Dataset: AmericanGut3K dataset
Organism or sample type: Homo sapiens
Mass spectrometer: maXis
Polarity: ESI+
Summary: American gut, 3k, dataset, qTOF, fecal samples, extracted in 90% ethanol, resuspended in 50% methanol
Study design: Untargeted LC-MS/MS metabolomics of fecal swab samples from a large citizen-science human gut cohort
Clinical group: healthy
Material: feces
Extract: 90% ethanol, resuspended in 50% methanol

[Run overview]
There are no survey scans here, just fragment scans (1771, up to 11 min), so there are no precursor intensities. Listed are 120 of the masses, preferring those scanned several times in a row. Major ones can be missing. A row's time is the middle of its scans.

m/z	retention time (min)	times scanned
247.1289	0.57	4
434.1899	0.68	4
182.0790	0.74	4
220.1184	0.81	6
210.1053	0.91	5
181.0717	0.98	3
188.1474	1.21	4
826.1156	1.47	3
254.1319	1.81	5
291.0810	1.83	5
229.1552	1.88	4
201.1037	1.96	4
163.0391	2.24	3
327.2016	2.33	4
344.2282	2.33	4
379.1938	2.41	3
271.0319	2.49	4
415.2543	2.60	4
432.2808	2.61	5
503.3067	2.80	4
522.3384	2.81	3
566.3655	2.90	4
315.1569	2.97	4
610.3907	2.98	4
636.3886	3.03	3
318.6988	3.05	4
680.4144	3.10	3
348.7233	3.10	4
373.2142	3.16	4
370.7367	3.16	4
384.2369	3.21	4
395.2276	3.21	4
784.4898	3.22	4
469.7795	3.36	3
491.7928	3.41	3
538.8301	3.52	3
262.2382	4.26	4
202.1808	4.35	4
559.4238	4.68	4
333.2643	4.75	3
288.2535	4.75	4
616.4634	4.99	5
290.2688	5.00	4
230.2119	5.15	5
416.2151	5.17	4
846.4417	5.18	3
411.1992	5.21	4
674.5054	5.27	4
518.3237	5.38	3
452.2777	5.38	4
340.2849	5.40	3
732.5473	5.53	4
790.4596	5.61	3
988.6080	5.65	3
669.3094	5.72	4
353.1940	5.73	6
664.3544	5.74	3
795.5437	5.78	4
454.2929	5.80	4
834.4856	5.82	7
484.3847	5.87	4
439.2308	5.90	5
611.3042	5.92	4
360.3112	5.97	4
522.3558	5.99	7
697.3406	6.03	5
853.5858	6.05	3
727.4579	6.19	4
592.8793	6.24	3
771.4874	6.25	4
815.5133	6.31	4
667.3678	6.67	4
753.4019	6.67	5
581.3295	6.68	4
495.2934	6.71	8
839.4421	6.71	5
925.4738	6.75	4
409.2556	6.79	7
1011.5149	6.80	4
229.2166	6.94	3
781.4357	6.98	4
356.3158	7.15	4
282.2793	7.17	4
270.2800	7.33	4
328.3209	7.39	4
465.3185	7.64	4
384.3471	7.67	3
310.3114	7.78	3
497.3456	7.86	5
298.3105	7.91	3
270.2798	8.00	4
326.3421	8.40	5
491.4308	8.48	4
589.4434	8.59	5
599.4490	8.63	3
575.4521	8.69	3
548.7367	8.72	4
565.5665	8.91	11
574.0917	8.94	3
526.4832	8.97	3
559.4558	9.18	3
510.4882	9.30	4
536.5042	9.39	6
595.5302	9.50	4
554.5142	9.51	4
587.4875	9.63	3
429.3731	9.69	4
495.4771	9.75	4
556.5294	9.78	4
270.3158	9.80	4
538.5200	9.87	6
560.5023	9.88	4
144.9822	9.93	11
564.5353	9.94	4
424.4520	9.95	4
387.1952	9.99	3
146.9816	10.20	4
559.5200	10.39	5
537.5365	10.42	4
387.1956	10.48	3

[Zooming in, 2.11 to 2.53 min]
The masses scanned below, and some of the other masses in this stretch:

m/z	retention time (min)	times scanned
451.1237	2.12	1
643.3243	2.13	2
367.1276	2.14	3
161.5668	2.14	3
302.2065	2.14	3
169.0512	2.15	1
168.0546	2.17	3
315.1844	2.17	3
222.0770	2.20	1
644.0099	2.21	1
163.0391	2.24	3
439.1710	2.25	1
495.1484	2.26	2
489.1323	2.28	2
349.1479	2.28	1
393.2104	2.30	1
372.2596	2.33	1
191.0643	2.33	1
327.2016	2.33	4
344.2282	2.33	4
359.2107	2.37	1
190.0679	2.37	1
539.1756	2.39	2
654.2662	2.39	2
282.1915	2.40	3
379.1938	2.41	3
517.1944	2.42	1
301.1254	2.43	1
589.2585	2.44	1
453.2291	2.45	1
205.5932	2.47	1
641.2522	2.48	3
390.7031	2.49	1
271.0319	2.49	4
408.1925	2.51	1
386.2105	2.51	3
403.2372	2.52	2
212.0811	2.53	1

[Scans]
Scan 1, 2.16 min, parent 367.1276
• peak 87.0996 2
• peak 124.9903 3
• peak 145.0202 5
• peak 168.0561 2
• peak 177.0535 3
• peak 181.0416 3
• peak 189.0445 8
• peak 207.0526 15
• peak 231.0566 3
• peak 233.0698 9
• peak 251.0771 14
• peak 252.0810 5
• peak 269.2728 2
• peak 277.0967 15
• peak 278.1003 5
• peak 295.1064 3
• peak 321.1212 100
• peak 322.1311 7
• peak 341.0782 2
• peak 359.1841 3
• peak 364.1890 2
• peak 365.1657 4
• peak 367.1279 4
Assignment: Best ion formula, uncertain: C20H19N2O5+. This scan alone may not settle the call.

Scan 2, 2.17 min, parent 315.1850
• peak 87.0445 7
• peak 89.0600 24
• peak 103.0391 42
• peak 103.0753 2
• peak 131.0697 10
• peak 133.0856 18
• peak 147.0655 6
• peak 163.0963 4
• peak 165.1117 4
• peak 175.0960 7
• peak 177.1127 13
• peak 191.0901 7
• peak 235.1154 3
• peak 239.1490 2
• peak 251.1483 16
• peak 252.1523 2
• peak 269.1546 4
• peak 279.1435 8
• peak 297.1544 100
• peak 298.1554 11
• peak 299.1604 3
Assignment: Reads as magnesium adduct ion (MgC15H31O3S+). (p = 0.50)

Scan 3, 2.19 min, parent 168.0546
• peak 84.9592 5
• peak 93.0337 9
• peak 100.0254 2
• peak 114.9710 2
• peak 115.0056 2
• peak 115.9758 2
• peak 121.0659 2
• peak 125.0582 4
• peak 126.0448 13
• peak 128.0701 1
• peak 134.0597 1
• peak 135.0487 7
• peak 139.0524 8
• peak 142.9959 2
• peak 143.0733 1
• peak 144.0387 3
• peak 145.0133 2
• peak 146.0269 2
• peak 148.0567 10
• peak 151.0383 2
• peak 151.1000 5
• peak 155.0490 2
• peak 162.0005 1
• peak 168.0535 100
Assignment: Losses from the precursor: C2H2O to 126.0448. Fragments with one fitting formula: 93.0337 C6H5O+.

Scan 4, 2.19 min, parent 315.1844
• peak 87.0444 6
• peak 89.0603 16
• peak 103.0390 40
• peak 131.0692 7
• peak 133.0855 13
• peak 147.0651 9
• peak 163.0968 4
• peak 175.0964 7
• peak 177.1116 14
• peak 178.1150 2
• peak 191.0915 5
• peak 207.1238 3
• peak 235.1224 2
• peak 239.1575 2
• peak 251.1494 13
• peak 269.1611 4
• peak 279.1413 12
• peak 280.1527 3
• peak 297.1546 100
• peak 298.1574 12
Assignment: Reads as magnesium adduct ion (MgC15H31O3S+). (p = 0.50)

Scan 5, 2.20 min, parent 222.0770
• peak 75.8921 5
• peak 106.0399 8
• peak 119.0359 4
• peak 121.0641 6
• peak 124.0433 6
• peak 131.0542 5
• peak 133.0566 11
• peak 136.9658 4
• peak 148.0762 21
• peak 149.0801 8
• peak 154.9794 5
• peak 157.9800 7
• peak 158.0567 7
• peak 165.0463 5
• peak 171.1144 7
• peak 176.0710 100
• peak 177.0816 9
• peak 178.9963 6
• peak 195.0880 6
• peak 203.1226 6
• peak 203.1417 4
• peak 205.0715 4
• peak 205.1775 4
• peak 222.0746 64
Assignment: Losses from the precursor: CH2O2 to 176.0710, C2H2O3 to 148.0762. Candidate ion formulas, none certain: C11H12NO4+ 0.18.

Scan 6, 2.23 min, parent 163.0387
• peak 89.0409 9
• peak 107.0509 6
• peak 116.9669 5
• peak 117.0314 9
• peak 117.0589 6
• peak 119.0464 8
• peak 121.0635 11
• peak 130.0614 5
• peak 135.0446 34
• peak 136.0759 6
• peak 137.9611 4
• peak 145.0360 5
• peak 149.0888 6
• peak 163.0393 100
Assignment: Ion C9H7O3+, likely [M+H]+ of C9H6O3; structure open.

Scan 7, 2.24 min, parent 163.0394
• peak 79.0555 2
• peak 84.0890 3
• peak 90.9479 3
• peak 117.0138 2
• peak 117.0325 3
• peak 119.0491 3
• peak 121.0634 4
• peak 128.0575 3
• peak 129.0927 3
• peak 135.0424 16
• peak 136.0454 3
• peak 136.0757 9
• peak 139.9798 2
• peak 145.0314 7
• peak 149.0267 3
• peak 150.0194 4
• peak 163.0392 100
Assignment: Composition C9H7O3+; not identified further.

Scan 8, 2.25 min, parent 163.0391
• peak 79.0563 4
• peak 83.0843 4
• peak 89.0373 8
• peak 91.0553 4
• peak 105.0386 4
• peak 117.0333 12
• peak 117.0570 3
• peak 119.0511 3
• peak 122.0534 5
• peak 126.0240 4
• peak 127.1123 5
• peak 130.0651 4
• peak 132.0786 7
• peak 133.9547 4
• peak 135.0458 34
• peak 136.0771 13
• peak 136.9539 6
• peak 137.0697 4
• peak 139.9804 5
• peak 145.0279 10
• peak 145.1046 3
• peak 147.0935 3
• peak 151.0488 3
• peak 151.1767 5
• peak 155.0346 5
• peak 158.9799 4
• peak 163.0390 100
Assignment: Ion C9H7O3+, likely [M+H]+ of C9H6O3; structure open.

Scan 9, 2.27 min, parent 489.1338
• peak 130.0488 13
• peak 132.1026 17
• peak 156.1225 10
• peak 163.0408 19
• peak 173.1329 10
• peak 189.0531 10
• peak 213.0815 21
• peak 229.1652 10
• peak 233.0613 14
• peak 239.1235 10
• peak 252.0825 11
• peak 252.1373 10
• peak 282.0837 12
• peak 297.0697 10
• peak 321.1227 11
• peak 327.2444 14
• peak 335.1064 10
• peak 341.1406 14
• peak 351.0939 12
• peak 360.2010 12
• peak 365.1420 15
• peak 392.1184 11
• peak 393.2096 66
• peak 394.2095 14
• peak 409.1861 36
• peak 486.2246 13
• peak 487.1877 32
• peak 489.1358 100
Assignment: Fragments with one fitting formula: 173.1329 C13H17+, 132.1026 C6H14NO2+.

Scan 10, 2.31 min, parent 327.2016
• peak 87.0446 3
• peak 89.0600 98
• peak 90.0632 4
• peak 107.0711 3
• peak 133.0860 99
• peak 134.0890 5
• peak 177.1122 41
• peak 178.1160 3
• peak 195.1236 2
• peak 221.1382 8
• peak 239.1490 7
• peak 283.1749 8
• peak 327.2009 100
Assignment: Composition C14H31O8+; not identified further. (p = 1.00).
Peaks:
- m/z 89.0600 C4H9O2+
- m/z 221.1382 C10H21O5+
- m/z 239.1490 C10H23O6+ loss of C4H8O2
- m/z 283.1749 C12H27O7+ loss of C2H4O
- m/z 327.2009 precursor

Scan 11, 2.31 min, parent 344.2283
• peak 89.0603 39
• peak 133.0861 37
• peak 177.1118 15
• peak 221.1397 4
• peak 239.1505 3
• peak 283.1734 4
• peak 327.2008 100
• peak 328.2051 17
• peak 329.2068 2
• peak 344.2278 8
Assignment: heptaethylene glycol, OCCOCCOCCOCCOCCOCCOCCO; C14H30O8, [M+NH4]+. No standard was run. (p = 0.97).
Peaks:
- m/z 89.0603 C4H9O2+ (piece *CCOCCO)
- m/z 327.2008 C14H31O8+ loss of NH3
- m/z 344.2278 precursor
Ranked candidates for C14H30O8 [M+NH4]+:
- heptaethylene glycol, OCCOCCOCCOCCOCCOCCOCCO, p=0.97
- not listed, p=0.03

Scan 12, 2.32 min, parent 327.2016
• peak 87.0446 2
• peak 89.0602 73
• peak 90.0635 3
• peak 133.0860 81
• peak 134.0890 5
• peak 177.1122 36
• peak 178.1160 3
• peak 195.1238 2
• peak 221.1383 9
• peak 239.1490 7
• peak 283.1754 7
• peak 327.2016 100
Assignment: Elutes with scan 11, and together they fit one molecule, C14H30O8, as [M+NH4]+ there and [M+H]+ here. So this ion is probably C14H31O8+.
Peaks:
- m/z 89.0602 C4H9O2+
- m/z 221.1383 C10H21O5+
- m/z 239.1490 C10H23O6+ loss of C4H8O2
- m/z 283.1754 C12H27O7+ loss of C2H4O
- m/z 327.2016 precursor

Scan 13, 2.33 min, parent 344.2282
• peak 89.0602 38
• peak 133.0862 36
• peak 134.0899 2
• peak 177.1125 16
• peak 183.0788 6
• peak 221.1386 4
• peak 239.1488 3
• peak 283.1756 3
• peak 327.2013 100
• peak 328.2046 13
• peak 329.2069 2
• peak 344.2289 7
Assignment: heptaethylene glycol, OCCOCCOCCOCCOCCOCCOCCO; C14H30O8, [M+NH4]+. No standard was run. (p = 0.97).
Peaks:
- m/z 89.0602 C4H9O2+ (piece *CCOCCO)
- m/z 327.2013 C14H31O8+ loss of NH3
- m/z 344.2289 precursor
Ranked candidates for C14H30O8 [M+NH4]+:
- heptaethylene glycol, OCCOCCOCCOCCOCCOCCOCCO, p=0.97
- not listed, p=0.03

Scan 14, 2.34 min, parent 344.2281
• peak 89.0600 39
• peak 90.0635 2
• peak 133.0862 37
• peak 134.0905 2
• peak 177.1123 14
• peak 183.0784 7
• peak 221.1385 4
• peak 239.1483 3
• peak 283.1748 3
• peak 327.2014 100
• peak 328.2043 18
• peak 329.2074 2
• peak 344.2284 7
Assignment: heptaethylene glycol, OCCOCCOCCOCCOCCOCCOCCO; C14H30O8, [M+NH4]+. No standard was run. (p = 0.97). Likely class: Organooxygen compounds.
Peaks:
- m/z 89.0600 C4H9O2+ (piece *CCOCCO)
- m/z 327.2014 C14H31O8+ loss of NH3
- m/z 344.2284 precursor
Ranked candidates for C14H30O8 [M+NH4]+:
- heptaethylene glycol, OCCOCCOCCOCCOCCOCCOCCO, p=0.97
- not listed, p=0.03

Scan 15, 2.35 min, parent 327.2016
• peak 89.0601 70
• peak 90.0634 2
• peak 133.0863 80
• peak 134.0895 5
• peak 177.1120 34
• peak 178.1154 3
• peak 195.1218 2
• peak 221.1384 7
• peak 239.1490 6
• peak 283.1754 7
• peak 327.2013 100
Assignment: Comes out with scan 11, and the two masses fit one molecule, C14H30O8, as [M+NH4]+ there and [M+H]+ here. So this ion is probably C14H31O8+.
Peaks:
- m/z 89.0601 C4H9O2+
- m/z 221.1384 C10H21O5+
- m/z 239.1490 C10H23O6+ loss of C4H8O2
- m/z 283.1754 C12H27O7+ loss of C2H4O
- m/z 327.2013 precursor

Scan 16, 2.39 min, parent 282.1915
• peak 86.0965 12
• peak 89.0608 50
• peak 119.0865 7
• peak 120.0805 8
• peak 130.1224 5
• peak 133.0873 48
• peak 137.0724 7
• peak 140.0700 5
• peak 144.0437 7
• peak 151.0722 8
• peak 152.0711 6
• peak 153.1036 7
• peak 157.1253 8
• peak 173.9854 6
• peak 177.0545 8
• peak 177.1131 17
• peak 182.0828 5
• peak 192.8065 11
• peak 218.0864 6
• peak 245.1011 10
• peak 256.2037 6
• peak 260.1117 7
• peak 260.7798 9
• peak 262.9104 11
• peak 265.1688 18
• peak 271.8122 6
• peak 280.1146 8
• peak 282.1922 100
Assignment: Best ion formula, uncertain: C12H28NO6+. This scan alone may not settle the call.

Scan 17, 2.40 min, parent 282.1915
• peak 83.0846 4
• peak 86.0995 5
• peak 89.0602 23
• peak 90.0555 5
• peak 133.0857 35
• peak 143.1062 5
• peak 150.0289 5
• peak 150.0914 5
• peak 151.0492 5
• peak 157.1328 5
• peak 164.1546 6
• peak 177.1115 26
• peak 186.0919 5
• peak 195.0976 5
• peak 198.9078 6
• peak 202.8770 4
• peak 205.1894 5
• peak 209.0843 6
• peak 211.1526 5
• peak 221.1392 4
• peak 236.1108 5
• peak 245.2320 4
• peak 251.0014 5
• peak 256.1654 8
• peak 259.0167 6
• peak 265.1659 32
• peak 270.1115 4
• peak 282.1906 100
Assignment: Composition C12H28NO6+; not identified further. (p = 0.91).
Peaks:
- m/z 89.0602 C4H9O2+
- m/z 90.0555 C3H8NO2+
- m/z 143.1062 C8H15O2+
- m/z 150.0914 C9H12NO+
- m/z 221.1392 C10H21O5+ loss of C2H7NO
- m/z 265.1659 C12H25O6+ loss of NH3
- m/z 282.1906 precursor

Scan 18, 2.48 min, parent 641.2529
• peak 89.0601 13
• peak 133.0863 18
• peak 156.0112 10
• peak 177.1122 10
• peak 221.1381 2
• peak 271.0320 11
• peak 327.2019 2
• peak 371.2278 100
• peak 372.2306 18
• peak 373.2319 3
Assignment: Fragments with one fitting formula: 89.0601 C4H9O2+.

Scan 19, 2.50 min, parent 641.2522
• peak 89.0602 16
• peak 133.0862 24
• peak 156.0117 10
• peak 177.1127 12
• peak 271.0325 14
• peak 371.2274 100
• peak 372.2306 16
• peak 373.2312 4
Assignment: Fragments with one fitting formula: 89.0602 C4H9O2+. Commonly read as 89.0602 (polyethylene glycol unit), though other structures fit.

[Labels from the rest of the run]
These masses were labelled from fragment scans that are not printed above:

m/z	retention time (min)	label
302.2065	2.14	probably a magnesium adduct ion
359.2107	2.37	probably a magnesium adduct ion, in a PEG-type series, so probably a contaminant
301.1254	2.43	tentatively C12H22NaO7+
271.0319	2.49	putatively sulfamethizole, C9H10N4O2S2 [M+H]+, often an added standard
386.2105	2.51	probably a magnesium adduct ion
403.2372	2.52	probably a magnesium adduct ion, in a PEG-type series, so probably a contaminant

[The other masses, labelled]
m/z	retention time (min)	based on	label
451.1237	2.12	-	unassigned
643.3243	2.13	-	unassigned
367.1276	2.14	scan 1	tentatively C20H19N2O5+
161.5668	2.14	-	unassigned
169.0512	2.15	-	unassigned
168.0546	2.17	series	probably an ethoxylated polymer, one of a series 44.026 Da apart in neutral mass
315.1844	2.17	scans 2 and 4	probably a magnesium adduct ion, in a PEG-type series, so probably a contaminant
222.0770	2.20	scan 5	unassigned
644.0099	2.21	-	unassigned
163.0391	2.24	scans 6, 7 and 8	probably C9H6O3 [M+H]+
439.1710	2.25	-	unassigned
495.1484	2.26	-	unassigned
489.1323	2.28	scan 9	unassigned
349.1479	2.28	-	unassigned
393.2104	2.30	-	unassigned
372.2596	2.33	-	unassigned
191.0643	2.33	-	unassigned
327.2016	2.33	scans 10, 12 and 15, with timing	probably [M+H]+ of the molecule that gives 344.2282 (heptaethylene glycol), usually a lab contaminant
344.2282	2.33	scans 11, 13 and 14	heptaethylene glycol, C14H30O8 [M+NH4]+, usually a lab contaminant
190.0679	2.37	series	probably an ethoxylated polymer, one of a series 44.026 Da apart in neutral mass
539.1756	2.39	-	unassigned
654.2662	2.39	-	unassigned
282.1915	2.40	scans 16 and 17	tentatively C12H28NO6+
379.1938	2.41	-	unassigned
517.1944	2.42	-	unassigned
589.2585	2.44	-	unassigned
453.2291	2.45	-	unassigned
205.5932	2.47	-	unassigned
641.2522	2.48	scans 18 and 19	unassigned
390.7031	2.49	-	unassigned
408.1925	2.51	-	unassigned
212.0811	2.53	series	probably an ethoxylated polymer, one of a series 44.026 Da apart in neutral mass

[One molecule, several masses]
- At 2.33 min, 2 masses probably come from one molecule, heptaethylene glycol (C14H30O8), usually a lab contaminant: 344.2282 [M+NH4]+ and 327.2016 [M+H]+.